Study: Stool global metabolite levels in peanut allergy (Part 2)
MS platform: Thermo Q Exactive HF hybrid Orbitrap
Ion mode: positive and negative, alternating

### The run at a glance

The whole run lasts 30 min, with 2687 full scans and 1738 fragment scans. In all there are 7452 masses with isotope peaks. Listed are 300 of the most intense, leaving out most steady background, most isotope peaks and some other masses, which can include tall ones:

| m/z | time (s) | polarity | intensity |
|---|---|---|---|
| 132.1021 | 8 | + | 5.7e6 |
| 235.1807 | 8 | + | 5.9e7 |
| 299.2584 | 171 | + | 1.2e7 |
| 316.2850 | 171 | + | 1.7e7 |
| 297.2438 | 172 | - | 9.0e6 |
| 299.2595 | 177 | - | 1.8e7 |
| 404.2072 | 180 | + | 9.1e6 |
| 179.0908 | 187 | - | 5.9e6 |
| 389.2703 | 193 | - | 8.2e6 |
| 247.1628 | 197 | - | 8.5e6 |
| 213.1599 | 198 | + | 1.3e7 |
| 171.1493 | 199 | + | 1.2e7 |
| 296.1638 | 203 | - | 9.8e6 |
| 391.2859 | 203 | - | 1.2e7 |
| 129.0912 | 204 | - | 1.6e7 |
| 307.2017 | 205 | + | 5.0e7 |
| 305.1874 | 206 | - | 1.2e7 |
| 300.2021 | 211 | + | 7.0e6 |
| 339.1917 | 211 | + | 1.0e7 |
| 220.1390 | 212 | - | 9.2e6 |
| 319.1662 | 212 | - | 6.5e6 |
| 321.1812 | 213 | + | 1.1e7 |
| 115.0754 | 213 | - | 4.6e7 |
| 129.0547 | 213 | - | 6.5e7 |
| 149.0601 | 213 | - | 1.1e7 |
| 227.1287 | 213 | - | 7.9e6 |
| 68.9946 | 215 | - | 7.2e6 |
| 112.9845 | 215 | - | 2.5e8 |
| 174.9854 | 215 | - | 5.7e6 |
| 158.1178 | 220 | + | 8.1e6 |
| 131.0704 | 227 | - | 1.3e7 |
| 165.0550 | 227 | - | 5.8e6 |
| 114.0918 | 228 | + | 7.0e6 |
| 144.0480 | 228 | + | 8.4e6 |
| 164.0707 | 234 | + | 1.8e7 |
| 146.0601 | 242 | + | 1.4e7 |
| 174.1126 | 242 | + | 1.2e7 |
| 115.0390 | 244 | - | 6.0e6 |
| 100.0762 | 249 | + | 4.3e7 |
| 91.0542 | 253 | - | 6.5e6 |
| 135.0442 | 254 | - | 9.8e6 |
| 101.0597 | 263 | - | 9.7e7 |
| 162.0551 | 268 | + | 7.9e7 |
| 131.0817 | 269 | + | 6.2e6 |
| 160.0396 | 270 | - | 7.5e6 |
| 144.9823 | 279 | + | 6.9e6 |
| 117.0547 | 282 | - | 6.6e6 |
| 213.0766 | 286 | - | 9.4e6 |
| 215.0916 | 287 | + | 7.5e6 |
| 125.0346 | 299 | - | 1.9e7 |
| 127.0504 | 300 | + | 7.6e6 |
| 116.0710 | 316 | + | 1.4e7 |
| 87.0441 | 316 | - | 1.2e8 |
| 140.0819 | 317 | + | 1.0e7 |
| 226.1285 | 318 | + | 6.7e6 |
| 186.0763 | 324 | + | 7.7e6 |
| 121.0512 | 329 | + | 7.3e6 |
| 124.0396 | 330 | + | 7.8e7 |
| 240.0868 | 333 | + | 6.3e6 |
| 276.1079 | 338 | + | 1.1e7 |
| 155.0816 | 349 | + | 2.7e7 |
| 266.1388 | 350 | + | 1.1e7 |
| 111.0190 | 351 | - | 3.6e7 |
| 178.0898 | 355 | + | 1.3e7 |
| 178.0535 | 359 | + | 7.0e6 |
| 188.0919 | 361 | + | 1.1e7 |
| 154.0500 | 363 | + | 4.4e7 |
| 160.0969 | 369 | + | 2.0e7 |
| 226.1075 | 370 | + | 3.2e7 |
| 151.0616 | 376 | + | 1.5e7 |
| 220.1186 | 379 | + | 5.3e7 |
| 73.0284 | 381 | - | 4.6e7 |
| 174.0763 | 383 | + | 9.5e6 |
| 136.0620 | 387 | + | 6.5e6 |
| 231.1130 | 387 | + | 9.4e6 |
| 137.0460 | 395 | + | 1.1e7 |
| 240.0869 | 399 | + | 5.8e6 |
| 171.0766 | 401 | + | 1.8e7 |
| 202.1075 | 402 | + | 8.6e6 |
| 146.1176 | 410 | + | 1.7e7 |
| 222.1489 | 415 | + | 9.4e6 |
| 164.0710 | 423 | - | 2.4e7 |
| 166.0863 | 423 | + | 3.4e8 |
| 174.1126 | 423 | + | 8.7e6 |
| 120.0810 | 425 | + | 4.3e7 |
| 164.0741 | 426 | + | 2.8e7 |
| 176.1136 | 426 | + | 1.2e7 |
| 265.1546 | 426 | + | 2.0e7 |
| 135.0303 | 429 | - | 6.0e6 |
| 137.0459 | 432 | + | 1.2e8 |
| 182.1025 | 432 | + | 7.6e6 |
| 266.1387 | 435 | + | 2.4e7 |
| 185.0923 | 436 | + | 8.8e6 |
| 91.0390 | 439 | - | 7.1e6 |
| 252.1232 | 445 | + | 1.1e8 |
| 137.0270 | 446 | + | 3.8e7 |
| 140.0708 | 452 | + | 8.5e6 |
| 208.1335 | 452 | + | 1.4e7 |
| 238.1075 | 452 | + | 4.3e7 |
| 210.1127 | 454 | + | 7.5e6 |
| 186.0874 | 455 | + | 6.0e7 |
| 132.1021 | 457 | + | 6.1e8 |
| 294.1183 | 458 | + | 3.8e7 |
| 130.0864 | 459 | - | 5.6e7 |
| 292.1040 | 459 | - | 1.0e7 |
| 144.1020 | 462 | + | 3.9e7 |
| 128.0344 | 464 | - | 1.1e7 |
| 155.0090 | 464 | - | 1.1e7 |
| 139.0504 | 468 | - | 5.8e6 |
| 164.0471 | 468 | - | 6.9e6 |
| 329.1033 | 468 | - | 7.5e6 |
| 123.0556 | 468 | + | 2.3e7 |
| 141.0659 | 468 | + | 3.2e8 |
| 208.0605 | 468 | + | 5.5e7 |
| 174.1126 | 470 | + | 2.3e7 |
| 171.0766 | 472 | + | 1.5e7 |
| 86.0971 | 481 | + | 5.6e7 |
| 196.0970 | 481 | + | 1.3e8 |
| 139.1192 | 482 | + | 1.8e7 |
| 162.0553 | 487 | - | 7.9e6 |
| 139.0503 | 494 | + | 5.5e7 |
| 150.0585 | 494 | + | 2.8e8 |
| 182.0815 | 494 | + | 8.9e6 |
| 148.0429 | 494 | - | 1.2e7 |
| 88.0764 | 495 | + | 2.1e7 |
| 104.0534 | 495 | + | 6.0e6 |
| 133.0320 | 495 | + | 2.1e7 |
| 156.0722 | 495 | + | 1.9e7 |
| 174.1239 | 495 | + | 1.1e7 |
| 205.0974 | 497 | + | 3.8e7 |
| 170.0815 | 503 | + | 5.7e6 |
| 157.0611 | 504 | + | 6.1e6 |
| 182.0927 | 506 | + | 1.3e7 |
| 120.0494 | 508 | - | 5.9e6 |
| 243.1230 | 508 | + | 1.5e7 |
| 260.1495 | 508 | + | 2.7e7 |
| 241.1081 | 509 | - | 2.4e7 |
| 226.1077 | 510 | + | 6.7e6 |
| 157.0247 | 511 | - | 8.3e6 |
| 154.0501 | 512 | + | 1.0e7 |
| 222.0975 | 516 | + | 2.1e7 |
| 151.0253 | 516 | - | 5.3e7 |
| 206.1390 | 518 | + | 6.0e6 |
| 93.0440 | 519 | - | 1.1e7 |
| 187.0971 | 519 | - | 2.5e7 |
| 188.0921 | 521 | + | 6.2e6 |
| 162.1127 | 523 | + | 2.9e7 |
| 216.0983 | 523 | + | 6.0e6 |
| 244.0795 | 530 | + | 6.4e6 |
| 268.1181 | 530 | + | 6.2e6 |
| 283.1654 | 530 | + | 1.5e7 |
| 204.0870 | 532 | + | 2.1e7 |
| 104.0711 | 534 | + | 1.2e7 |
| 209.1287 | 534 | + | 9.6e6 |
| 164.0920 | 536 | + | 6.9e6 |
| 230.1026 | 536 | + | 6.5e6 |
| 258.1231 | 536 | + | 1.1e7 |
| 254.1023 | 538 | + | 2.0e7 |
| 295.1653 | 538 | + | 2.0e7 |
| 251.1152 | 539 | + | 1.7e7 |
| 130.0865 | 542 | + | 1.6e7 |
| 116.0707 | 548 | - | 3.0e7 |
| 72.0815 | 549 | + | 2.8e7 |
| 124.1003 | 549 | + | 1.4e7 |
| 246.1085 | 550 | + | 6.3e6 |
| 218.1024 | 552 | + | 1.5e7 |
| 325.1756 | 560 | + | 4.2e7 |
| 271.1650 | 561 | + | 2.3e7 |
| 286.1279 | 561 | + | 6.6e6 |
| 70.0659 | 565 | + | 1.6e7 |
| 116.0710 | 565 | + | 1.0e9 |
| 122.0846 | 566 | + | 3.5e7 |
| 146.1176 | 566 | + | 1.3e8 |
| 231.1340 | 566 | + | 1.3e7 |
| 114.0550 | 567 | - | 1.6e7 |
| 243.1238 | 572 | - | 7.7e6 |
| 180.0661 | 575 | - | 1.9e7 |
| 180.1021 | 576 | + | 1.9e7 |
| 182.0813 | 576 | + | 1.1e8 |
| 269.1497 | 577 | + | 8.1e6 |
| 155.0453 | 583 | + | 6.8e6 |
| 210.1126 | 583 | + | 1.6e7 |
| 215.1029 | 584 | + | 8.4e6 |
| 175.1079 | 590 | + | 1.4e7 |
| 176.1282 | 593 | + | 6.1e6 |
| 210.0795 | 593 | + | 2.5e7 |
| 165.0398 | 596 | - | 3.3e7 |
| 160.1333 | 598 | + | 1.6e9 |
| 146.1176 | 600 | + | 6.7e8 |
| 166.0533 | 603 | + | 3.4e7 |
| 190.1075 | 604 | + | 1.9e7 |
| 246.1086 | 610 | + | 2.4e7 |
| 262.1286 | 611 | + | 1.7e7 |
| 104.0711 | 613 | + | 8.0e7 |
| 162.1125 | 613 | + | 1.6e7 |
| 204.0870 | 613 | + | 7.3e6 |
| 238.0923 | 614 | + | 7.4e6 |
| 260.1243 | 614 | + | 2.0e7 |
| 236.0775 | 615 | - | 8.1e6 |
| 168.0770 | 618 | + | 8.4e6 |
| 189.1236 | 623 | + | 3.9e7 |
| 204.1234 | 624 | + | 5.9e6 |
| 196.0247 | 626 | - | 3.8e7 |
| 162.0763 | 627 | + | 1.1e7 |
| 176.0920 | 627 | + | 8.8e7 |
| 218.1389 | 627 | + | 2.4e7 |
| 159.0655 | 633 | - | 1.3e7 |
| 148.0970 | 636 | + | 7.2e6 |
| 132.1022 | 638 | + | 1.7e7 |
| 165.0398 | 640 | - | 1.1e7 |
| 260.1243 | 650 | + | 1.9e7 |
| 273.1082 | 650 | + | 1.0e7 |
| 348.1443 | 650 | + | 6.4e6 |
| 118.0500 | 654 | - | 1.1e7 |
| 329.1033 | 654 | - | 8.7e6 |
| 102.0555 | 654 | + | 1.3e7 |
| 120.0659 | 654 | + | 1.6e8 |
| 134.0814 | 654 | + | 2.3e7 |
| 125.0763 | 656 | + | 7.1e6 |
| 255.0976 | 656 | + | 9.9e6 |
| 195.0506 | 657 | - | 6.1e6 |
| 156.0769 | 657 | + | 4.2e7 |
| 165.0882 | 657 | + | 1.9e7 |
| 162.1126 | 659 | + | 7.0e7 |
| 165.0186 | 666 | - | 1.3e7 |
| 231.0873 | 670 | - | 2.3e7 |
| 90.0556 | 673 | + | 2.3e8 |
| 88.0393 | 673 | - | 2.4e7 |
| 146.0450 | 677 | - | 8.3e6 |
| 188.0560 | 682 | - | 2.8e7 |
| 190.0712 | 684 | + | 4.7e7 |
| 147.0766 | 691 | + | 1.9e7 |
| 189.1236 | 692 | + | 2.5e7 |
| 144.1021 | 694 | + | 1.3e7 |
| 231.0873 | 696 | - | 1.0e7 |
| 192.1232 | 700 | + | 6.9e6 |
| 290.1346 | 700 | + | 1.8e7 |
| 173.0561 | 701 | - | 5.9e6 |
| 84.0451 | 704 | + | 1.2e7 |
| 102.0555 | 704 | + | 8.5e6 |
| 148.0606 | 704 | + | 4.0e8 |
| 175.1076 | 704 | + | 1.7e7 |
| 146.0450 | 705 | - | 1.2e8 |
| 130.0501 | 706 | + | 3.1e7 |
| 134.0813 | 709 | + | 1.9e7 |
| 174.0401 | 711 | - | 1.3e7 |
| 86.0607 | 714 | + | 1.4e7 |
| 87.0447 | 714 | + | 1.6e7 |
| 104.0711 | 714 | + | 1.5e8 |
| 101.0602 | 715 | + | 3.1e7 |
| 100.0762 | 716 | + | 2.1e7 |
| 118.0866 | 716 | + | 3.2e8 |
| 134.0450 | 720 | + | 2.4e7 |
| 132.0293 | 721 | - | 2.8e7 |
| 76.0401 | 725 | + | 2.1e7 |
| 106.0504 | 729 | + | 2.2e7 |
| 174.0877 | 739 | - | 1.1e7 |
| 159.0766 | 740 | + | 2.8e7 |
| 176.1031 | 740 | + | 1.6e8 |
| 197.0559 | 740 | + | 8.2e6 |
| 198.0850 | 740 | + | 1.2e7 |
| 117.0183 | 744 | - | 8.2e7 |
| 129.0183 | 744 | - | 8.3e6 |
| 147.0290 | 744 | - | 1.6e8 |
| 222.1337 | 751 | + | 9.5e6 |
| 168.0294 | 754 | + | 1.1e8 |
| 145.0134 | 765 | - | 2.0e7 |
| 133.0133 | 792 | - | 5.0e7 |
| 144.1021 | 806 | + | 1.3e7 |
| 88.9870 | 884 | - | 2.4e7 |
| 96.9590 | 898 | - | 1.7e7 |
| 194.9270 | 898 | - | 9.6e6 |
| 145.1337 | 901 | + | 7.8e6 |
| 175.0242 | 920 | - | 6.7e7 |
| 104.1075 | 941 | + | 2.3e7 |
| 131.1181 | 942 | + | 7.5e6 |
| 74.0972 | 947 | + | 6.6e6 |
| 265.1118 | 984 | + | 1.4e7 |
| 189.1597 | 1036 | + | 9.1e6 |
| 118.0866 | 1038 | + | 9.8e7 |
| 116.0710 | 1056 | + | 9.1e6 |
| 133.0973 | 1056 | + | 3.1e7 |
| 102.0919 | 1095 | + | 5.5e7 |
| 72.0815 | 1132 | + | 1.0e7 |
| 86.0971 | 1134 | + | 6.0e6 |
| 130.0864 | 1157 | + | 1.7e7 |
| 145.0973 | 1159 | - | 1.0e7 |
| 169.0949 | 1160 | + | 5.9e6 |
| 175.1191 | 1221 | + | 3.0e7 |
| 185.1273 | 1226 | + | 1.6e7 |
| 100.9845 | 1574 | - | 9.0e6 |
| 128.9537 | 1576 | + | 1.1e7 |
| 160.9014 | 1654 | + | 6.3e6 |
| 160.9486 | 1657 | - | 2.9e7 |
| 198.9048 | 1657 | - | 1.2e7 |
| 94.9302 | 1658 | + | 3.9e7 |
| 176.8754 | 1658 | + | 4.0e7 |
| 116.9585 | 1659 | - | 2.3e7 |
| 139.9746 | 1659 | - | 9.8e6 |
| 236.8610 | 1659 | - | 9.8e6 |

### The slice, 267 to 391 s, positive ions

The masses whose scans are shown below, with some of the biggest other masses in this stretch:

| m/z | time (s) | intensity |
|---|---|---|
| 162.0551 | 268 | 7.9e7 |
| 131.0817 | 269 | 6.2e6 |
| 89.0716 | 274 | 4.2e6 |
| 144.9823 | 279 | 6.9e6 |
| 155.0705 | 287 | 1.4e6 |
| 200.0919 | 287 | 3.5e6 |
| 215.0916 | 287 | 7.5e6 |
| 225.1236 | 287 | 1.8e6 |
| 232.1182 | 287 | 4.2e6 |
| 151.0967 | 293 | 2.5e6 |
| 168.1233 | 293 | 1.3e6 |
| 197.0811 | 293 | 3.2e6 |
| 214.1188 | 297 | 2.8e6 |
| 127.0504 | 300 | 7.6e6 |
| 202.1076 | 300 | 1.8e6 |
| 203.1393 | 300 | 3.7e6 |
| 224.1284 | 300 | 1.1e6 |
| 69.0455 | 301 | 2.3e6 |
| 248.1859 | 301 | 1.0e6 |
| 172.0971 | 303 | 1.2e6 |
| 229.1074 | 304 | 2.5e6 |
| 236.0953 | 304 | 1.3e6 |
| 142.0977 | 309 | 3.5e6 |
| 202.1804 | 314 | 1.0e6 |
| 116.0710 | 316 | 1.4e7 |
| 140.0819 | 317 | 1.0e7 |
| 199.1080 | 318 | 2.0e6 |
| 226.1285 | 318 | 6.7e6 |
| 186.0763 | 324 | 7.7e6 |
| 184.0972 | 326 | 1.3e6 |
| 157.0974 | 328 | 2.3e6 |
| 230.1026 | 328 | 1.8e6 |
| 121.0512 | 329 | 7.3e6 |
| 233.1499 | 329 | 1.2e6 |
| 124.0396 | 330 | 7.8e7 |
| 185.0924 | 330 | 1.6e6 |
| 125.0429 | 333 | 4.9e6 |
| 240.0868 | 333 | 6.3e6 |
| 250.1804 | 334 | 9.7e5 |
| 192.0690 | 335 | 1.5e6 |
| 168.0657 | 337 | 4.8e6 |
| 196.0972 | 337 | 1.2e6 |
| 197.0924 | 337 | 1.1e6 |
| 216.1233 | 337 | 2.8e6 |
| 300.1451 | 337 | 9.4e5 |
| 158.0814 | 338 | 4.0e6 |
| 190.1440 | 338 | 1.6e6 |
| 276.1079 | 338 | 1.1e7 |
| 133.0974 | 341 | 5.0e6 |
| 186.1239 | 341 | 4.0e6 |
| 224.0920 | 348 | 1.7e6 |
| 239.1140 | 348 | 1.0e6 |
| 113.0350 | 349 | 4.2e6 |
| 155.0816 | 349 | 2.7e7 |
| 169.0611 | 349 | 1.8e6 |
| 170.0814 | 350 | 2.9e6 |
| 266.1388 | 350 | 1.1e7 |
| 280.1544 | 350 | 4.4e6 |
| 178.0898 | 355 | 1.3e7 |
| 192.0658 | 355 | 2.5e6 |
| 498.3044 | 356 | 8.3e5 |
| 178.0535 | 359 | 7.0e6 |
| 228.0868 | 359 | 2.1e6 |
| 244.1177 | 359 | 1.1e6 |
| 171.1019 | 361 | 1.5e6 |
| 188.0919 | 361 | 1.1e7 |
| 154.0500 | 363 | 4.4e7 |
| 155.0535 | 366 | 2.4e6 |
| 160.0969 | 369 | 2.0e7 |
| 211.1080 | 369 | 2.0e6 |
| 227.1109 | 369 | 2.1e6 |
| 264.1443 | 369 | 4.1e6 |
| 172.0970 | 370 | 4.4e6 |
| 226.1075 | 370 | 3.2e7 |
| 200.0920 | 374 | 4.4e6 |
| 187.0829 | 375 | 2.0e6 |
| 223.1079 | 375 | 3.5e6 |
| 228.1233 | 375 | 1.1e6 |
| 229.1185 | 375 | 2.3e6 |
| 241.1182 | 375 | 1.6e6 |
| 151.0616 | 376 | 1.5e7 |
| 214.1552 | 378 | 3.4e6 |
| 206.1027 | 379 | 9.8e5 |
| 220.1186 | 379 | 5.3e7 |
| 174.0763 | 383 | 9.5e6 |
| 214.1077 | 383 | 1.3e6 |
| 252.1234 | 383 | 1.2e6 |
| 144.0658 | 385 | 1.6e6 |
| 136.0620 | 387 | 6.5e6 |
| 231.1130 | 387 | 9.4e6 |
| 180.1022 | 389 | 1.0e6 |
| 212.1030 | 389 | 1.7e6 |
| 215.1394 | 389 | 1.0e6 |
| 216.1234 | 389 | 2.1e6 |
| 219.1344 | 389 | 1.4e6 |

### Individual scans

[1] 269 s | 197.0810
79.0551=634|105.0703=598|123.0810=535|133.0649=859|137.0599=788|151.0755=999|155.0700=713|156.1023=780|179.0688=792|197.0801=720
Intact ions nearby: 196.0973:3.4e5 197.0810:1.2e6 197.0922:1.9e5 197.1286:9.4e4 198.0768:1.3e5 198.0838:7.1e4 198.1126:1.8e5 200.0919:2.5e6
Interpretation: Composition C10H13O4+; not identified further.
Peaks: 197.0801 C10H13O4+ precursor; 155.0700 C8H11O3+ (C2H2O lost); 151.0755 C9H11O2+ (CH2O2 lost); 137.0599 C8H9O2+ (C2H4O2 lost); 133.0649 C9H9O+ (CH2O2 + H2O lost); 123.0810 C8H11O+ (C2H2O3 lost); 105.0703 C8H9+ (C2H4O4 lost); 79.0551 C6H7+

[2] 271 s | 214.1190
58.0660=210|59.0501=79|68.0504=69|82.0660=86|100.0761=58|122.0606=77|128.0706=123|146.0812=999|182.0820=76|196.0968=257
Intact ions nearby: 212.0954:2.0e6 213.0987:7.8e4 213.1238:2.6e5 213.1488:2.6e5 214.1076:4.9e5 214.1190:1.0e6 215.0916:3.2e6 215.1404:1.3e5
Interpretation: Ion C9H16N3O3+, likely [M+H]+ of C9H15N3O3; structure open.
Peaks: 146.0812 C6H12NO3+ (C3H4N2 lost); 128.0706 C6H10NO2+ (C3H6N2O lost); 122.0606 C7H8NO+ (C2H8N2O2 lost); 100.0761 C5H10NO+; 82.0660 C5H8N+; 68.0504 C4H6N+; 59.0501 C3H7O+; 58.0660 C3H8N+

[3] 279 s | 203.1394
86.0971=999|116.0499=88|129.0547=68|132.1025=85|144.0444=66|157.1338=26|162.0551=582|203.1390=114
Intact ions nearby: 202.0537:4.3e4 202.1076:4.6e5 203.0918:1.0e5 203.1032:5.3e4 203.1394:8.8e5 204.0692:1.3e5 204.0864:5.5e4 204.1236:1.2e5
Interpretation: Composition C9H19N2O3+; not identified further. Class: Carboxylic acids and derivatives.
Peaks: 203.1390 C9H19N2O3+ precursor; 132.1025 C6H14NO2+ (C3H5NO lost); 129.0547 C6H9O3+ (C3H10N2 lost); 86.0971 C5H12N+
Chance of each structure for C9H18N2O3 [M+H]+: Ala-Ile, CCC(C)C(NC(=O)C(C)N)C(=O)O: 8%; Leu-ala, CC(C)CC(N)C(=O)NC(C)C(=O)O: 4%; Ala-Leu, CC(C)CC(NC(=O)C(C)N)C(=O)O: 3%; something else: 85%

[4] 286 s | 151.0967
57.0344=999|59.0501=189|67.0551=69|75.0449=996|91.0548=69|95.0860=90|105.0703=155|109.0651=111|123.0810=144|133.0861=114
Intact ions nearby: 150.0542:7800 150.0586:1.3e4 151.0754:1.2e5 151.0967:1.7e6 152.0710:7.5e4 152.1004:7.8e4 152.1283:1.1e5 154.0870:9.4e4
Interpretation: Ion C6H15O4+, likely [M+H]+ of C6H14O4; structure open.
Peaks: 133.0861 C6H13O3+ (H2O lost); 75.0449 C3H7O2+ (C3H8O2 lost); 67.0551 C5H7+; 59.0501 C3H7O+ (C3H8O3 lost); 57.0344 C3H5O+

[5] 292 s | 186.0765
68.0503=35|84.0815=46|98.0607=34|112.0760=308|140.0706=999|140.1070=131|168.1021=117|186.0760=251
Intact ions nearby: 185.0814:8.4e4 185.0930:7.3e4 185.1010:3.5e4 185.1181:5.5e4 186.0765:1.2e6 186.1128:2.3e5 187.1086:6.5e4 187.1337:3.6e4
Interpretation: Ion C8H12NO4+, likely [M+H]+ of C8H11NO4; structure open.
Peaks: 186.0760 C8H12NO4+ precursor; 140.0706 C7H10NO2+ (CH2O2 lost); 112.0760 C6H10NO+ (C2H2O3 lost); 84.0815 C5H10N+
Chance of each structure for C8H11NO4 [M+H]+: CC(=O)CN1C(=O)CCC1C(=O)O (in silico): 9%; 1-(2-oxopropanoyl)pyrrolidine-2-carboxylic acid, CC(=O)C(=O)N1CCCC1C(=O)O: 5%; something else: 86%

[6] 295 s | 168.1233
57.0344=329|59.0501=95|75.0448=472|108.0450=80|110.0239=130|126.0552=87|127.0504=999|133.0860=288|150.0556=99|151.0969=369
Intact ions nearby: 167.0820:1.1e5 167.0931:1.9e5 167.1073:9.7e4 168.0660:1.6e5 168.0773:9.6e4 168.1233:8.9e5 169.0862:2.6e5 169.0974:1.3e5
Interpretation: Elutes with scan 4, and the two masses fit one molecule, C6H14O4, as [M+H]+ there and [M+NH4]+ here. So this ion is probably C6H18NO4+.
Peaks: 151.0969 C6H15O4+ (NH3 lost); 133.0860 C6H13O3+ (H2O + NH3 lost); 75.0448 C3H7O2+; 59.0501 C3H7O+; 57.0344 C3H5O+

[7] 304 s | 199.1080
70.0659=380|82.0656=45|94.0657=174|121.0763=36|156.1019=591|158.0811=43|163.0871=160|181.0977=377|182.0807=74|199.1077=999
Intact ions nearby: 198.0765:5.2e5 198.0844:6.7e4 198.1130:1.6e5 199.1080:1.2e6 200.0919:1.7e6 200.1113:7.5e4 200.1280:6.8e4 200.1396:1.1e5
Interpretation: Composition C9H15N2O3+; not identified further.
Peaks: 199.1077 C9H15N2O3+ precursor; 182.0807 C9H12NO3+ (NH3 lost); 181.0977 C9H13N2O2+ (H2O lost); 163.0871 C9H11N2O+ (2 H2O lost); 158.0811 C7H12NO3+ (C2H3N lost); 156.1019 C8H14NO2+ (HNCO lost); 121.0763 C7H9N2+ (C2H6O3 lost); 94.0657 C6H8N+; 82.0656 C5H8N+; 70.0659 C4H8N+

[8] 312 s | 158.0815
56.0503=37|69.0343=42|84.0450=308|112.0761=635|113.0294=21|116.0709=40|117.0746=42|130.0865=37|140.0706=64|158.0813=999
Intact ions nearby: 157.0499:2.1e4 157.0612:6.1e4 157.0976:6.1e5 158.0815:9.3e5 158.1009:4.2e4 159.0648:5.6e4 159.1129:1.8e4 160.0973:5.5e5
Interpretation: Composition C7H12NO3+; not identified further. Class: Carboxylic acids and derivatives.
Peaks: 158.0813 C7H12NO3+ precursor; 140.0706 C7H10NO2+ (H2O lost); 130.0865 C6H12NO2+ (CO lost); 116.0709 C5H10NO2+ (C2H2O lost); 112.0761 C6H10NO+ (CH2O2 lost); 84.0450 C4H6NO+ (C3H6O2 lost); 69.0343 C4H5O+ (C3H7NO2 lost); 56.0503 C3H6N+
Chance of each structure: 2-(ethylamino)pentanedioic acid, CCNC(CCC(=O)O)C(=O)O as [M+H-H2O]+: 10%; 1-ethyl-5-oxopyrrolidine-2-carboxylic acid, CCN1C(=O)CCC1C(=O)O as [M+H]+: 6%; something else: 84%

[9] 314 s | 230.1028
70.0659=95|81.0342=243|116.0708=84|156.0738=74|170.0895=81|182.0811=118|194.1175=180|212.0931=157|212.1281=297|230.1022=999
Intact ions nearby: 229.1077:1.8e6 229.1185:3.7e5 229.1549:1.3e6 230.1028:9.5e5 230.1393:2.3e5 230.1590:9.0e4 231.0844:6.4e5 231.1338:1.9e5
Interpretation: Ion formula probably C10H16NO5+.
Peaks: 230.1022 C10H16NO5+ precursor; 212.0931 C10H14NO4+ (H2O lost); 182.0811 C9H12NO3+ (CH4O2 lost); 116.0708 C5H10NO2+; 81.0342 C5H5O+; 70.0659 C4H8N+

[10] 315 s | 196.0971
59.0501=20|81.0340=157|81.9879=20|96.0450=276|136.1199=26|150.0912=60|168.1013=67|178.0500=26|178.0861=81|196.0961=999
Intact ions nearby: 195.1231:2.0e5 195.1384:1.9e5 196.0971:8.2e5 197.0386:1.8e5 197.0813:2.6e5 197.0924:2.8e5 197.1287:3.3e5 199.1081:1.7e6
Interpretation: Composition C10H14NO3+; not identified further. A better scan would help confirm this.
Peaks: 196.0961 C10H14NO3+ precursor; 178.0861 C10H12NO2+ (H2O lost); 168.1013 C9H14NO2+ (CO lost); 150.0912 C9H12NO+ (CH2O2 lost); 96.0450 C5H6NO+; 81.0340 C5H5O+; 59.0501 C3H7O+
Chance of each structure for C10H13NO3 [M+H]+: 5-(4-oxo-1-pyridinyl)pentanoic acid, O=C(O)CCCCn1ccc(=O)cc1: 17%; 5-(2-oxo-1-pyridinyl)pentanoic acid, O=C(O)CCCCn1ccccc1=O: 3%; something else: 80%

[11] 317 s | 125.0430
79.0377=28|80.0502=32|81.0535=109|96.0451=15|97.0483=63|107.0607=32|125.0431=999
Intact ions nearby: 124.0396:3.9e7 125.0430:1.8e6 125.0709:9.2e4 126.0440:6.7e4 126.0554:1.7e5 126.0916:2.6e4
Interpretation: Composition C6H6NO2+; not identified further. The selected precursor is its M+1 isotope peak.

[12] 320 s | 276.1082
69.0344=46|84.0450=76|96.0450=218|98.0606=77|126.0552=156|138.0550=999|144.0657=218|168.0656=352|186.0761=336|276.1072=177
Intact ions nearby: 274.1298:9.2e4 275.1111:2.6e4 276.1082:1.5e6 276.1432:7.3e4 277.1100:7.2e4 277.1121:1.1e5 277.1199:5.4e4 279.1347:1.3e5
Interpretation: Composition C11H18NO7+; not identified further. Class: Organooxygen compounds.
Peaks: 276.1072 C11H18NO7+ precursor; 186.0761 C8H12NO4+ (C3H6O3 lost); 168.0656 C8H10NO3+; 144.0657 C6H10NO3+; 138.0550 C7H8NO2+; 126.0552 C6H8NO2+; 98.0606 C5H8NO+; 96.0450 C5H6NO+; 84.0450 C4H6NO+; 69.0344 C4H5O+

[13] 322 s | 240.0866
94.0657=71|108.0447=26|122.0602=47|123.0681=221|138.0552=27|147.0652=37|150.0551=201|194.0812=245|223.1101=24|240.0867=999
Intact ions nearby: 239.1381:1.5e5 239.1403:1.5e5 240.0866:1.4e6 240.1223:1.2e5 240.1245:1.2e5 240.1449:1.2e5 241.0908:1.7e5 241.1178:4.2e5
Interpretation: Ion C11H14NO5+, likely [M+H]+ of C11H13NO5; structure open.
Peaks: 240.0867 C11H14NO5+ precursor; 194.0812 C10H12NO3+ (CH2O2 lost); 150.0551 C8H8NO2+ (C3H6O3 lost); 147.0652 C6H11O4+ (C5H3NO lost); 138.0552 C7H8NO2+; 123.0681 C7H9NO+•; 122.0602 C7H8NO+; 108.0447 C6H6NO+; 94.0657 C6H8N+

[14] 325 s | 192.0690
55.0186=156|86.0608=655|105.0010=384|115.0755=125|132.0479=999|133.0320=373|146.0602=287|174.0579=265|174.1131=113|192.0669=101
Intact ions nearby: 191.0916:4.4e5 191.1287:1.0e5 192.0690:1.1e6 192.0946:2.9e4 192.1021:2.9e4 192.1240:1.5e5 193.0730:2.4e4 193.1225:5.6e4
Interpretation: [M+H]+ of C7H13NO3S, probably 3-(2-acetamidoethylsulfanyl)propanoic acid, CC(=O)NCCSCCC(=O)O. Class: Carboxylic acids and derivatives.
Peaks: 174.0579 C7H12NO2S+ (H2O lost); 133.0320 C5H9O2S+ (C2H5NO lost); 132.0479 C5H10NOS+ (C2H4O2 lost); 115.0755 C6H11O2+ (CH3NOS lost); 105.0010 C3H5O2S+ (C4H9NO lost); 86.0608 C4H8NO+; 55.0186 C3H3O+
Chance of each structure for C7H13NO3S [M+H]+: 3-(2-acetamidoethylsulfanyl)propanoic acid, CC(=O)NCCSCCC(=O)O: 71%; something else: 29%

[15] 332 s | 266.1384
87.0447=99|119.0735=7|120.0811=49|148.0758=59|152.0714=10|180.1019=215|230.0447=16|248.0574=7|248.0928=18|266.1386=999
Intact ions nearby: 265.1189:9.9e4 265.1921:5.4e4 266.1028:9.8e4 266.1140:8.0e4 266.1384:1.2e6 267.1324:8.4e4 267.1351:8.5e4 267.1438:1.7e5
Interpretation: Composition C14H20NO4+; not identified further.
Peaks: 266.1386 C14H20NO4+ precursor; 180.1019 C10H14NO2+ (C4H6O2 lost); 152.0714 C8H10NO2+; 148.0758 C9H10NO+; 120.0811 C8H10N+; 87.0447 C4H7O2+

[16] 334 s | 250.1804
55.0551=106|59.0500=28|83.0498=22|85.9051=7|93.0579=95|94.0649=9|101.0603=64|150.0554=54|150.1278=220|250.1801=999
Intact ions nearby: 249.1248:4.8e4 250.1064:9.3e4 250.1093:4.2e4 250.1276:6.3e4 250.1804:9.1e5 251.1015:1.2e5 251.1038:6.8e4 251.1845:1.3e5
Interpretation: Composition C15H24NO2+; not identified further.
Peaks: 250.1801 C15H24NO2+ precursor; 150.1278 C10H16N+; 150.0554 C8H8NO2+; 101.0603 C5H9O2+; 94.0649 C6H8N+; 93.0579 C6H7N+•; 83.0498 C5H7O+; 59.0500 C3H7O+; 55.0551 C4H7+

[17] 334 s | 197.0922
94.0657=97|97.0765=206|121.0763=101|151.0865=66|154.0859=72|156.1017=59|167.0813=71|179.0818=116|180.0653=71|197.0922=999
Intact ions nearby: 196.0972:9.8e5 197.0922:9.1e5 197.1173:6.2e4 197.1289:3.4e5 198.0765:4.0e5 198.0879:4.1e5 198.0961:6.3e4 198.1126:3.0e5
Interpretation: Ion C9H13N2O3+, likely [M+H]+ of C9H12N2O3; structure open.
Peaks: 197.0922 C9H13N2O3+ precursor; 180.0653 C9H10NO3+ (NH3 lost); 179.0818 C9H11N2O2+ (H2O lost); 167.0813 C8H11N2O2+ (CH2O lost); 154.0859 C8H12NO2+ (HNCO lost); 151.0865 C8H11N2O+ (CH2O2 lost); 121.0763 C7H9N2+ (C2H4O3 lost); 97.0765 C5H9N2+; 94.0657 C6H8N+
Chance of each structure for C9H12N2O3 [M+H]+: 3-hydroxy-2-(pyridin-3-ylmethylamino)propanoic acid, O=C(O)C(CO)NCc1cccnc1: 45%; something else: 55%

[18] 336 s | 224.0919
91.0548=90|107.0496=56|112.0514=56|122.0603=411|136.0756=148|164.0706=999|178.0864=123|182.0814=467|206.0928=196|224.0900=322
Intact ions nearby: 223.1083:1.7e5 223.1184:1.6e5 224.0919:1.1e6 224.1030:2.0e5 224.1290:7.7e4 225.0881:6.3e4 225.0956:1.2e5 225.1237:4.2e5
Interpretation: Ion C11H14NO4+, likely [M+H]+ of C11H13NO4; structure open. Class: Phenylpropanoic acids.
Peaks: 224.0900 C11H14NO4+ precursor; 182.0814 C9H12NO3+ (C2H2O lost); 178.0864 C10H12NO2+ (CH2O2 lost); 164.0706 C9H10NO2+ (C2H4O2 lost); 136.0756 C8H10NO+ (C3H4O3 lost); 122.0603 C7H8NO+; 107.0496 C7H7O+; 91.0548 C7H7+
Chance of each structure for C11H13NO4 [M+H]+: 3-(3-acetamido-4-hydroxyphenyl)propanoic acid, CC(=O)Nc1cc(CCC(=O)O)ccc1O: 25%; something else: 75%

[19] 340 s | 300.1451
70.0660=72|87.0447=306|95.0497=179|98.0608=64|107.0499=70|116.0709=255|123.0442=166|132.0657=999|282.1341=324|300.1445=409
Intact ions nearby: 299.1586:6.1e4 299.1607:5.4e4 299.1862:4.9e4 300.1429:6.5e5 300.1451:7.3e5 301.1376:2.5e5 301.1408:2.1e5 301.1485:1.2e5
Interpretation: Composition C14H22NO6+; not identified further.
Peaks: 300.1445 C14H22NO6+ precursor; 282.1341 C14H20NO5+ (H2O lost); 132.0657 C5H10NO3+; 123.0442 C7H7O2+; 116.0709 C5H10NO2+; 107.0499 C7H7O+; 98.0608 C5H8NO+; 95.0497 C6H7O+; 87.0447 C4H7O2+; 70.0660 C4H8N+

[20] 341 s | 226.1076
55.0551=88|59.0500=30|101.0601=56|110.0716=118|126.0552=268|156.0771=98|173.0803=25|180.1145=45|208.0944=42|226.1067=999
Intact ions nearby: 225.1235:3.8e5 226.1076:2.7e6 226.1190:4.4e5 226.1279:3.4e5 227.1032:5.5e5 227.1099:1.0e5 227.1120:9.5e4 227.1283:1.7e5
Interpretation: Ion formula probably C11H16NO4+.
Peaks: 226.1067 C11H16NO4+ precursor; 173.0803 C8H13O4+ (C3H3N lost); 126.0552 C6H8NO2+; 101.0601 C5H9O2+; 59.0500 C3H7O+; 55.0551 C4H7+

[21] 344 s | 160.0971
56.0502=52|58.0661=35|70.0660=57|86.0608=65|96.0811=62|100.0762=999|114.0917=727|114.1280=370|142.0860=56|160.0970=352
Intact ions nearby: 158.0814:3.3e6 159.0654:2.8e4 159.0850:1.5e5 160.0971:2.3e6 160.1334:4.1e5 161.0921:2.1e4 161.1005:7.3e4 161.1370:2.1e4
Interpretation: Ion C7H14NO3+, likely [M+H]+ of C7H13NO3; structure open. Class: Carboxylic acids and derivatives.
Peaks: 160.0970 C7H14NO3+ precursor; 142.0860 C7H12NO2+ (H2O lost); 114.0917 C6H12NO+ (CH2O2 lost); 100.0762 C5H10NO+ (C2H4O2 lost); 96.0811 C6H10N+ (CH2O2 + H2O lost); 86.0608 C4H8NO+ (C3H6O2 lost); 70.0660 C4H8N+ (C3H6O3 lost); 56.0502 C3H6N+
Chance of each structure for C7H13NO3 [M+H]+: CC(=O)C(C)NC(C)C(=O)O (in silico): 15%; 2-[[(2S)-1-oxobutan-2-yl]amino]propanoic acid, CCC(C=O)NC(C)C(=O)O: 4%; something else: 81%

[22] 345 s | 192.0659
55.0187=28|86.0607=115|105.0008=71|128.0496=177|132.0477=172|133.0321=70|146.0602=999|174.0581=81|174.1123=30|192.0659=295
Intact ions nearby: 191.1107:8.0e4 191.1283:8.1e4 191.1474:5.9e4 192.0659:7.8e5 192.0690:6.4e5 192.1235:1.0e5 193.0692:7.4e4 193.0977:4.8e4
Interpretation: [M+H]+ of C10H9NO3, probably (2-oxo-2,3-dihydro-1H-indol-3-yl)acetic acid, O=C(O)CC1C(O)=Nc2ccccc21. Class: Indoles and derivatives.
Peaks: 192.0659 C10H10NO3+ precursor; 146.0602 C9H8NO+ (CH2O2 lost); 128.0496 C9H6N+ (CH2O2 + H2O lost)
Chance of each structure for C10H9NO3 [M+H]+: (2-oxo-2,3-dihydro-1H-indol-3-yl)acetic acid, O=C(O)CC1C(O)=Nc2ccccc21: 84%; something else: 16%

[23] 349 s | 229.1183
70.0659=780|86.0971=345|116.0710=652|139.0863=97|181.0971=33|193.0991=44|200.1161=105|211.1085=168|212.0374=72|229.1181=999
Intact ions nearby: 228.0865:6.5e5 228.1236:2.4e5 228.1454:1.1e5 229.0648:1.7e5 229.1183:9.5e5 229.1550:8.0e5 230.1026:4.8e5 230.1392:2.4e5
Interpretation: Composition C10H17N2O4+; not identified further.
Peaks: 229.1181 C10H17N2O4+ precursor; 211.1085 C10H15N2O3+ (H2O lost); 181.0971 C9H13N2O2+ (CH4O2 lost); 139.0863 C7H11N2O+ (C3H6O3 lost); 116.0710 C5H10NO2+; 86.0971 C5H12N+; 70.0659 C4H8N+

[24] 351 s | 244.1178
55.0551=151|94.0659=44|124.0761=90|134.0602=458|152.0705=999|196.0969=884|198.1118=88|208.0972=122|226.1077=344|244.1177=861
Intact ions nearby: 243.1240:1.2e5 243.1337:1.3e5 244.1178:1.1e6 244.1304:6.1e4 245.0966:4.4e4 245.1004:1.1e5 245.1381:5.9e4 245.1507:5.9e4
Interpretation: Ion C11H18NO5+, likely [M+H]+ of C11H17NO5; structure open. Class: Pyridines and derivatives.
Peaks: 244.1177 C11H18NO5+ precursor; 226.1077 C11H16NO4+ (H2O lost); 208.0972 C11H14NO3+ (2 H2O lost); 196.0969 C10H14NO3+ (CH4O2 lost); 152.0705 C8H10NO2+ (C3H8O3 lost); 134.0602 C8H8NO+; 124.0761 C7H10NO+; 94.0659 C6H8N+; 55.0551 C4H7+

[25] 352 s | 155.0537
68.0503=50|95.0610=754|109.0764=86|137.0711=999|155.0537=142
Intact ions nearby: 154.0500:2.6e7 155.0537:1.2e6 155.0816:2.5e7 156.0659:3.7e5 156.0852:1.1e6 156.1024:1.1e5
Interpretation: Small ions: 95.0610 C5H7N2+. The spectrum may be mixed.

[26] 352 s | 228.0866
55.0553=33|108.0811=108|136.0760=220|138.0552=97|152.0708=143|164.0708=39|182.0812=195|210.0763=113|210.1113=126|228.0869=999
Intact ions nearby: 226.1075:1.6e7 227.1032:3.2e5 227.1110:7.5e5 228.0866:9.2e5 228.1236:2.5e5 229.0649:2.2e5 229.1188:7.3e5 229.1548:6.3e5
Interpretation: Ion C10H14NO5+, likely [M+H]+ of C10H13NO5; structure open.
Peaks: 228.0869 C10H14NO5+ precursor; 210.0763 C10H12NO4+ (H2O lost); 182.0812 C9H12NO3+ (CH2O2 lost); 164.0708 C9H10NO2+ (CH2O2 + H2O lost); 152.0708 C8H10NO2+ (C2H4O3 lost); 138.0552 C7H8NO2+ (C3H6O3 lost); 136.0760 C8H10NO+ (C2H4O4 lost); 108.0811 C7H10N+; 55.0553 C4H7+

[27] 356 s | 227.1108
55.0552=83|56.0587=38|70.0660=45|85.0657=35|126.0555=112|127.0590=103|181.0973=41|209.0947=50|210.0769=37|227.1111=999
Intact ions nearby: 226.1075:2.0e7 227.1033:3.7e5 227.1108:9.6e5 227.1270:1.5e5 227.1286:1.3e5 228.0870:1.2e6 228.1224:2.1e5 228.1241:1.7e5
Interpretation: Ion C11H16NO4+, likely [M+H]+ of C11H15NO4; structure open. The selected precursor is its M+1 isotope peak.

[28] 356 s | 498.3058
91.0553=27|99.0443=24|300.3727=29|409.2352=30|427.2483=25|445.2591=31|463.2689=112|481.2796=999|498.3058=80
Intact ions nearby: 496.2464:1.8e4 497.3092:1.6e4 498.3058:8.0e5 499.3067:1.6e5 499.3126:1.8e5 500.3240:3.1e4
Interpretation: Mass differences fit NH3 to 481.2796, H2O + NH3 to 463.2689.

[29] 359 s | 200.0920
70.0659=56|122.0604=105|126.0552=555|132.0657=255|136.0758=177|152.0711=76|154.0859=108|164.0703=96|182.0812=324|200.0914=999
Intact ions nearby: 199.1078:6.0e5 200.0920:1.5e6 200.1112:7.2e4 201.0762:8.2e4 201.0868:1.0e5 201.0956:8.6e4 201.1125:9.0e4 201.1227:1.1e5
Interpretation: Ion C9H14NO4+, likely [M+H]+ of C9H13NO4; structure open.
Peaks: 200.0914 C9H14NO4+ precursor; 182.0812 C9H12NO3+ (H2O lost); 164.0703 C9H10NO2+ (2 H2O lost); 154.0859 C8H12NO2+ (CH2O2 lost); 152.0711 C8H10NO2+ (CH4O2 lost); 136.0758 C8H10NO+ (CH2O2 + H2O lost); 132.0657 C5H10NO3+ (C4H4O lost); 126.0552 C6H8NO2+ (C3H6O2 lost); 122.0604 C7H8NO+ (C2H6O3 lost); 70.0659 C4H8N+
Chance of each structure for C9H13NO4 [M+H]+: Cc1ncc(CO)c(C(O)CO)c1O (in silico): 15%; 1-(3-hydroxy-6-methyl-2-pyridinyl)propane-1,2,3-triol, Cc1ccc(O)c(C(O)C(O)CO)n1: 5%; CC(=O)C1=CC(=O)CC(O)C(CO)N1: 4%; something else: 76%

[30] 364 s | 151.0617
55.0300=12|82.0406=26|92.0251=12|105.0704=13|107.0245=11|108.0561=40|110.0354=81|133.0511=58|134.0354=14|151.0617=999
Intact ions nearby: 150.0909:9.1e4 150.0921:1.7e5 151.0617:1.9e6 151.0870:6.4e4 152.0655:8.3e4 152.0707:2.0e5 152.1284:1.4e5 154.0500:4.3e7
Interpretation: Level 3: related to the [M+H]+ ion of Hypoxanthine, O=c1[nH]cnc2[nH]cnc12, with +CH2 (+14.0157 Da). (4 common, 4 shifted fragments) Likely C6H6N4O, observed as [M+H]+. Probably one more CH2 (methylated form or homolog); the site is not known. The scaffold is a hypothesis.
Peaks: 151.0617 C6H7N4O+ precursor; 134.0354 C6H4N3O+ (NH3 lost); 133.0511 C6H5N4+ (H2O lost); 110.0354 C4H4N3O+ (C2H3N lost); 108.0561 C5H6N3+ (HNCO lost); 107.0245 C5H3N2O+ (CH4N2 lost); 92.0251 C4H2N3+ (C2H5NO lost); 82.0406 C3H4N3+ (C3H3NO lost); 55.0300 C2H3N2+ (C4H4N2O lost)

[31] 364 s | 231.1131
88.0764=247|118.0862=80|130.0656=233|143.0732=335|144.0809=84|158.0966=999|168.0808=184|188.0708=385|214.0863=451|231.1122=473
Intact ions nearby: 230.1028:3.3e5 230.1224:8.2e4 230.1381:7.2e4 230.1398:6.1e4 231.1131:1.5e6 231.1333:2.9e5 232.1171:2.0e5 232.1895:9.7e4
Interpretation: [M+H]+, C13H14N2O2, O=C(O)C1Cc2c([nH]c3ccccc23)C(C)N1, Tetrahydroharman-3-carboxylic acid [level 2]. Class: Alkaloids and derivatives / Harmala alkaloids.
Peaks: 231.1122 C13H15N2O2+ precursor; 214.0863 C13H12NO2+ (NH3 lost); 188.0708 C11H10NO2+ (C2H5N lost); 168.0808 C12H10N+ (CH5NO2 lost); 158.0966 C11H12N+ (C2H3NO2 lost); 144.0809 C10H10N+ (C3H5NO2 lost); 143.0732 C10H9N+•; 130.0656 C9H8N+ indolylmethyl (quinolinium)

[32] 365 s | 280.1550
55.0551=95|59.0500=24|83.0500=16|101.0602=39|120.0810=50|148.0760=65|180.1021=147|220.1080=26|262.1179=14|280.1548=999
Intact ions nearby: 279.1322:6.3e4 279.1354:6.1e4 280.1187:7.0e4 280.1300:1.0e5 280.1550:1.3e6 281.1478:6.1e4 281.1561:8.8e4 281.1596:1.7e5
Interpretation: Ion formula probably C15H22NO4+.
Peaks: 280.1548 C15H22NO4+ precursor; 180.1021 C10H14NO2+; 148.0760 C9H10NO+; 120.0810 C8H10N+; 101.0602 C5H9O2+; 83.0500 C5H7O+; 59.0500 C3H7O+; 55.0551 C4H7+

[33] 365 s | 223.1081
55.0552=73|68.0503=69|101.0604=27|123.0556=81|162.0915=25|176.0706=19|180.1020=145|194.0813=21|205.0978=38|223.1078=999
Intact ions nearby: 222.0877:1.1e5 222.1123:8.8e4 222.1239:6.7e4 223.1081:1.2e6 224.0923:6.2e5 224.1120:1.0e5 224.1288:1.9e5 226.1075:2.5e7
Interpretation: Composition C11H15N2O3+; not identified further.
Peaks: 223.1078 C11H15N2O3+ precursor; 205.0978 C11H13N2O2+ (H2O lost); 194.0813 C10H12NO3+ (CH3N lost); 180.1020 C10H14NO2+ (HNCO lost); 176.0706 C10H10NO2+ (CH5NO lost); 162.0915 C10H12NO+ (CH3NO2 lost); 123.0556 C6H7N2O+; 101.0604 C5H9O2+; 68.0503 C4H6N+; 55.0552 C4H7+

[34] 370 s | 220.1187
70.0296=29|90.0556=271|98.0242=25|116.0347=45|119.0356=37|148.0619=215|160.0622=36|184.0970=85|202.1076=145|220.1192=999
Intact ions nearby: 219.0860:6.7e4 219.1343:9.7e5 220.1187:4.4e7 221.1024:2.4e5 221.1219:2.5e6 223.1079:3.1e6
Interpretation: [M+H]+ of C9H17NO5, probably pantothenic acid, CC(C)(CO)C(O)C(=O)NCCC(=O)O.
Peaks: 220.1192 C9H18NO5+ precursor; 202.1076 C9H16NO4+ (H2O lost); 184.0970 C9H14NO3+ (2 H2O lost); 116.0347 C4H6NO3+; 98.0242 C4H4NO2+; 90.0556 C3H8NO2+; 70.0296 C3H4NO+
Chance of each structure for C9H17NO5 [M+H]+: pantothenic acid, CC(C)(CO)C(O)C(=O)NCCC(=O)O: 83%; something else: 17%

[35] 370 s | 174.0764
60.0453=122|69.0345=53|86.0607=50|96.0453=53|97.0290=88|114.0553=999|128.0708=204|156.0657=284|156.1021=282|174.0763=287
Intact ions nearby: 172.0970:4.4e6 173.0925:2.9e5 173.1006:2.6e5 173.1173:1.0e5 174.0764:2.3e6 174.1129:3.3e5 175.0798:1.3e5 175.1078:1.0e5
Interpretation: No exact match. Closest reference: Alaremycin 2, CC(=O)NC(C)C(=O)CCC(=O)O ([M+H]+ 188.0917), shifted by -14.0157 (-CH2). 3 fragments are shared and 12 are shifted. So [M+H]+ of C7H11NO4. The formula is firmer than the structure.
Peaks: 174.0763 C7H12NO4+ precursor; 156.0657 C7H10NO3+ (H2O lost); 128.0708 C6H10NO2+ (CH2O2 lost); 114.0553 C5H8NO2+ (C2H4O2 lost); 97.0290 C5H5O2+ (C2H7NO2 lost); 96.0453 C5H6NO+ (C2H6O3 lost); 86.0607 C4H8NO+ (C3H4O3 lost); 69.0345 C4H5O+; 60.0453 C2H6NO+

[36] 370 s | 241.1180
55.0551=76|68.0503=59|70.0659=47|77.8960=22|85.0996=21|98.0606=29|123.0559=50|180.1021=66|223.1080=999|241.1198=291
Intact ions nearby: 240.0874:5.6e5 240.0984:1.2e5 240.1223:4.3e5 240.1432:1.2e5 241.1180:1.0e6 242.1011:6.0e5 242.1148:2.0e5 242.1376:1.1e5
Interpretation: Ion formula probably C11H17N2O4+.
Peaks: 241.1198 C11H17N2O4+ precursor; 223.1080 C11H15N2O3+ (H2O lost); 180.1021 C10H14NO2+ (CH3NO2 lost); 123.0559 C6H7N2O+; 70.0659 C4H8N+; 68.0503 C4H6N+; 55.0551 C4H7+

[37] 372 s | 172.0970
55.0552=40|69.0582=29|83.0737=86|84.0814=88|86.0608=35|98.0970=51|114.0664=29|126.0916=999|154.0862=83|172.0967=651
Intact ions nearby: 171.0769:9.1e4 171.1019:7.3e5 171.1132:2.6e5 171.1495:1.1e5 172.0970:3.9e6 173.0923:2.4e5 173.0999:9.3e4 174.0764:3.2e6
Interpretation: Ion C8H14NO3+, likely [M+H]+ of C8H13NO3; structure open.
Peaks: 172.0967 C8H14NO3+ precursor; 154.0862 C8H12NO2+ (H2O lost); 126.0916 C7H12NO+ (CH2O2 lost); 98.0970 C6H12N+ (C2H2O3 lost); 84.0814 C5H10N+ (C3H4O3 lost); 55.0552 C4H7+

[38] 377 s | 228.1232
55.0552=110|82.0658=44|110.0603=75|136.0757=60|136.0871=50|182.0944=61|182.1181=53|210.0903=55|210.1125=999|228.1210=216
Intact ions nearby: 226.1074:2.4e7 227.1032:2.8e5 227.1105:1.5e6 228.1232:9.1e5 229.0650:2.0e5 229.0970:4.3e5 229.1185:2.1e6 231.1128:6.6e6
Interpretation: Ion C11H18NO4+, likely [M+H]+ of C11H17NO4; structure open.
Peaks: 228.1210 C11H18NO4+ precursor; 210.1125 C11H16NO3+ (H2O lost); 182.1181 C10H16NO2+ (CH2O2 lost); 136.0757 C8H10NO+ (C3H8O3 lost); 110.0603 C6H8NO+; 82.0658 C5H8N+; 55.0552 C4H7+

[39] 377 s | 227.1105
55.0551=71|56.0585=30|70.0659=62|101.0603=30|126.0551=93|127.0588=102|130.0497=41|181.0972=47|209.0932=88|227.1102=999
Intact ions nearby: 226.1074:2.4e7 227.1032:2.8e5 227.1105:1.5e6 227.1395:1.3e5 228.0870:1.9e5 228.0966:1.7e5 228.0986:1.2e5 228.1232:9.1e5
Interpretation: Ion formula probably C11H16NO4+. The selected precursor is its M+1 isotope peak.

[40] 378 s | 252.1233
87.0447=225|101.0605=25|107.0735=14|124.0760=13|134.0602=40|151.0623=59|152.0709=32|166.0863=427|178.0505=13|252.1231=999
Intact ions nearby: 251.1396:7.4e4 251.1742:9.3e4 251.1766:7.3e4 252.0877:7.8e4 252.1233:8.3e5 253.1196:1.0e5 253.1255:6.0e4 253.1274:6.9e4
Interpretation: Ion C13H18NO4+, likely [M+H]+ of C13H17NO4; structure open.
Peaks: 252.1231 C13H18NO4+ precursor; 166.0863 C9H12NO2+ (C4H6O2 lost); 152.0709 C8H10NO2+; 151.0623 C8H9NO2+•; 134.0602 C8H8NO+; 101.0605 C5H9O2+; 87.0447 C4H7O2+
Chance of each structure for C13H17NO4 [M+H]+: CN(C)c1ccc(C(=O)OCCCC(=O)O)cc1 (in silico): 22%; something else: 78%

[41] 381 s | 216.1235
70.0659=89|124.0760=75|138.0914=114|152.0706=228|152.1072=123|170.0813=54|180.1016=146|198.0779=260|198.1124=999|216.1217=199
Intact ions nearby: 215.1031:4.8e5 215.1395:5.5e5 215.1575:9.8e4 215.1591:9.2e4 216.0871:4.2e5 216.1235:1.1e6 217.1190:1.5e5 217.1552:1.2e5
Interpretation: Composition C10H18NO4+; not identified further.
Peaks: 216.1217 C10H18NO4+ precursor; 198.1124 C10H16NO3+ (H2O lost); 180.1016 C10H14NO2+ (2 H2O lost); 170.0813 C8H12NO3+ (C2H6O lost); 152.1072 C9H14NO+ (CH2O2 + H2O lost); 152.0706 C8H10NO2+; 138.0914 C8H12NO+ (C2H6O3 lost); 124.0760 C7H10NO+ (C3H8O3 lost); 70.0659 C4H8N+

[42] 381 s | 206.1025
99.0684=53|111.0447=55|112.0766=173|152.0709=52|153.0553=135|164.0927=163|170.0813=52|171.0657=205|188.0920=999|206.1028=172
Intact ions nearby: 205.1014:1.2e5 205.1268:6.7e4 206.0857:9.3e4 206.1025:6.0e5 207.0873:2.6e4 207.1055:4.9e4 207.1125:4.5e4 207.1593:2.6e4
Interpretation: Ion formula probably C8H16NO5+.
Peaks: 206.1028 C8H16NO5+ precursor; 188.0920 C8H14NO4+ (H2O lost); 171.0657 C8H11O4+ (H2O + NH3 lost); 170.0813 C8H12NO3+ (2 H2O lost); 164.0927 C6H14NO4+ (C2H2O lost); 153.0553 C8H9O3+ (2 H2O + NH3 lost); 152.0709 C8H10NO2+ (3 H2O lost); 112.0766 C6H10NO+ (C2H6O4 lost); 111.0447 C6H7O2+
Chance of each structure for C8H15NO5 [M+H]+: 1-Deoxy-N-acetylglucosamine, CC(=O)NC1COC(CO)C(O)C1O: 12%; something else: 88%

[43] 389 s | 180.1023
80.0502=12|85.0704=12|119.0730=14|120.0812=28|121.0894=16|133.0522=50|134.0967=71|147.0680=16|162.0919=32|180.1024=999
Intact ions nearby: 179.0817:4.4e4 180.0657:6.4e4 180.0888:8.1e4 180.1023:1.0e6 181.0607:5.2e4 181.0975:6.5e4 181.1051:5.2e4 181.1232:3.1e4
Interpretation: Ion C10H14NO2+, likely [M+H]+ of C10H13NO2; structure open.
Peaks: 180.1024 C10H14NO2+ precursor; 162.0919 C10H12NO+ (H2O lost); 147.0680 C9H9NO+•; 134.0967 C9H12N+ (CH2O2 lost); 133.0522 C8H7NO+•; 121.0894 C8H11N+•; 120.0812 C8H10N+ (C2H4O2 lost); 119.0730 C8H9N+•; 80.0502 C5H6N+
Chance of each structure for C10H13NO2 [M+H]+: fusaric acid, CCCCc1ccc(C(=O)O)nc1: 26%; 2-ethyl-7-hydroxy-6,7-dihydro-5H-indolizin-3-one, CCC1=CC2=CC(O)CCN2C1=O: 6%; something else: 68%

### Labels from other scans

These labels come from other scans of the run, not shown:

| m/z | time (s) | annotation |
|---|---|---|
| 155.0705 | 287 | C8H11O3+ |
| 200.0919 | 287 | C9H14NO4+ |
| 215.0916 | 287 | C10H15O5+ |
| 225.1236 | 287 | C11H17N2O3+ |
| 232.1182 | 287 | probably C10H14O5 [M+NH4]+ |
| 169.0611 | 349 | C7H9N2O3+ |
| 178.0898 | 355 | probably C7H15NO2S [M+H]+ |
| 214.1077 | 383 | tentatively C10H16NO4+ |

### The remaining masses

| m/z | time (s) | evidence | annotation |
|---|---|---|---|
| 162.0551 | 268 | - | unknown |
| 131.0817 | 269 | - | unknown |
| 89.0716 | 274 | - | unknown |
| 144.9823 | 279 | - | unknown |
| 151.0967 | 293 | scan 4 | probably C6H14O4 [M+H]+ |
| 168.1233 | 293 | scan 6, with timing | probably [M+NH4]+ of the molecule that gives 151.0967 (C6H14O4) |
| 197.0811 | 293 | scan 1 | C10H13O4+ |
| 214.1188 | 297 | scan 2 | probably C9H15N3O3 [M+H]+ |
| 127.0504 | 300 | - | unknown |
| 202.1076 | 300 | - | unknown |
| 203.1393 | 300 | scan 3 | C9H19N2O3+ |
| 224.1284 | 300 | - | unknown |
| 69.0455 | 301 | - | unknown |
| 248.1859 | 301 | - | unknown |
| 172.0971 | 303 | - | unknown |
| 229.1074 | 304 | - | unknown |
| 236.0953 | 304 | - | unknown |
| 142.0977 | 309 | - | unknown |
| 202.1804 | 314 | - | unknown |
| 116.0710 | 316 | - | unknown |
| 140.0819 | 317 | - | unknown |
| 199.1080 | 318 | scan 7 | C9H15N2O3+ |
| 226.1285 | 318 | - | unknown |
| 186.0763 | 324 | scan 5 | probably C8H11NO4 [M+H]+ |
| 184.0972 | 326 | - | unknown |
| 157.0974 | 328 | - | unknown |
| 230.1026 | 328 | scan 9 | tentatively C10H16NO5+ |
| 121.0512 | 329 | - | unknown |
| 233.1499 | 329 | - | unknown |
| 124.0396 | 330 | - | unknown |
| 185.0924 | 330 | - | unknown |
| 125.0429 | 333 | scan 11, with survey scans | probably an isotope peak of 124.0396 |
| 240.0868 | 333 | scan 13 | probably C11H13NO5 [M+H]+ |
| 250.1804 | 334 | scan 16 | C15H24NO2+ |
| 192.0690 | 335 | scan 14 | likely 3-(2-acetamidoethylsulfanyl)propanoic acid, C7H13NO3S [M+H]+ |
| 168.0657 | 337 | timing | probably an in-source fragment of the molecule that gives 276.1079 (C11H18NO7+) |
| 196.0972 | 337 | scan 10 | probably C10H14NO3+ |
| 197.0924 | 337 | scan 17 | probably C9H12N2O3 [M+H]+ |
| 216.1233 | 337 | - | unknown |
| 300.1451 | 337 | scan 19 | C14H22NO6+ |
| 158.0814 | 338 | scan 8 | C7H12NO3+ |
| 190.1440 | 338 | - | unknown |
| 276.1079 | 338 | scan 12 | C11H18NO7+ |
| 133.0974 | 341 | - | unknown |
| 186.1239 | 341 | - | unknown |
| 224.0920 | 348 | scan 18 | probably C11H13NO4 [M+H]+ |
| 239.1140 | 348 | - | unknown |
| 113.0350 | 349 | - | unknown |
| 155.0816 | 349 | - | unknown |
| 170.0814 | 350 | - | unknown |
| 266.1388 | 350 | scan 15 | C14H20NO4+ |
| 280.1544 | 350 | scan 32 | tentatively C15H22NO4+ |
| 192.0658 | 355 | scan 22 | likely (2-oxo-2,3-dihydro-1H-indol-3-yl)acetic acid, C10H9NO3 [M+H]+ |
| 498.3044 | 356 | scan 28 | unknown |
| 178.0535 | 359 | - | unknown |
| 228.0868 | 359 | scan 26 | probably C10H13NO5 [M+H]+ |
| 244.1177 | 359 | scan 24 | probably C11H17NO5 [M+H]+ |
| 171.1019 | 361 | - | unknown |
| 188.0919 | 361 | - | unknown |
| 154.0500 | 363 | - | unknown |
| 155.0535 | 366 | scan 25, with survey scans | probably an isotope peak of 154.0500 |
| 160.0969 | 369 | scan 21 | probably C7H13NO3 [M+H]+ |
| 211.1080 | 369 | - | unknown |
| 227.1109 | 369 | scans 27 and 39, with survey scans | probably an isotope peak of 226.1075 |
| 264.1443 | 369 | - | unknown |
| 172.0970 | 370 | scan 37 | probably C8H13NO3 [M+H]+ |
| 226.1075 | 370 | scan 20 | tentatively C11H16NO4+ |
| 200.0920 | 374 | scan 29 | probably C9H13NO4 [M+H]+ |
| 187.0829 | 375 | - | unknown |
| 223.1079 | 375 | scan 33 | C11H15N2O3+ |
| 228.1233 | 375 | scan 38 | probably C11H17NO4 [M+H]+ |
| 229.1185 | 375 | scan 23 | C10H17N2O4+ |
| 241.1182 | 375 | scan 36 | tentatively C11H17N2O4+ |
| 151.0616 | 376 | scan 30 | probably C6H6N4O [M+H]+ |
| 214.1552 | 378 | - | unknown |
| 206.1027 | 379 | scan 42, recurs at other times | tentatively C8H16NO5+ (perhaps background, or a peak's tail) |
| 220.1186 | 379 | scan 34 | likely pantothenic acid, C9H17NO5 [M+H]+ |
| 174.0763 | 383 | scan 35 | probably C7H11NO4 [M+H]+ |
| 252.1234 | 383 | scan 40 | probably C13H17NO4 [M+H]+ |
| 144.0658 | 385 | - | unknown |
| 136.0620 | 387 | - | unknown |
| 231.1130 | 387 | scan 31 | putatively Tetrahydroharman-3-carboxylic acid, C13H14N2O2 [M+H]+ |
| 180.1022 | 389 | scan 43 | probably C10H13NO2 [M+H]+ |
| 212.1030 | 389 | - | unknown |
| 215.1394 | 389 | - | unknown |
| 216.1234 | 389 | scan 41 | C10H18NO4+ |
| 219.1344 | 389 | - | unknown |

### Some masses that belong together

- At 293 s, 2 masses probably come from one molecule, C6H14O4: 151.0967 [M+H]+ and 168.1233 [M+NH4]+.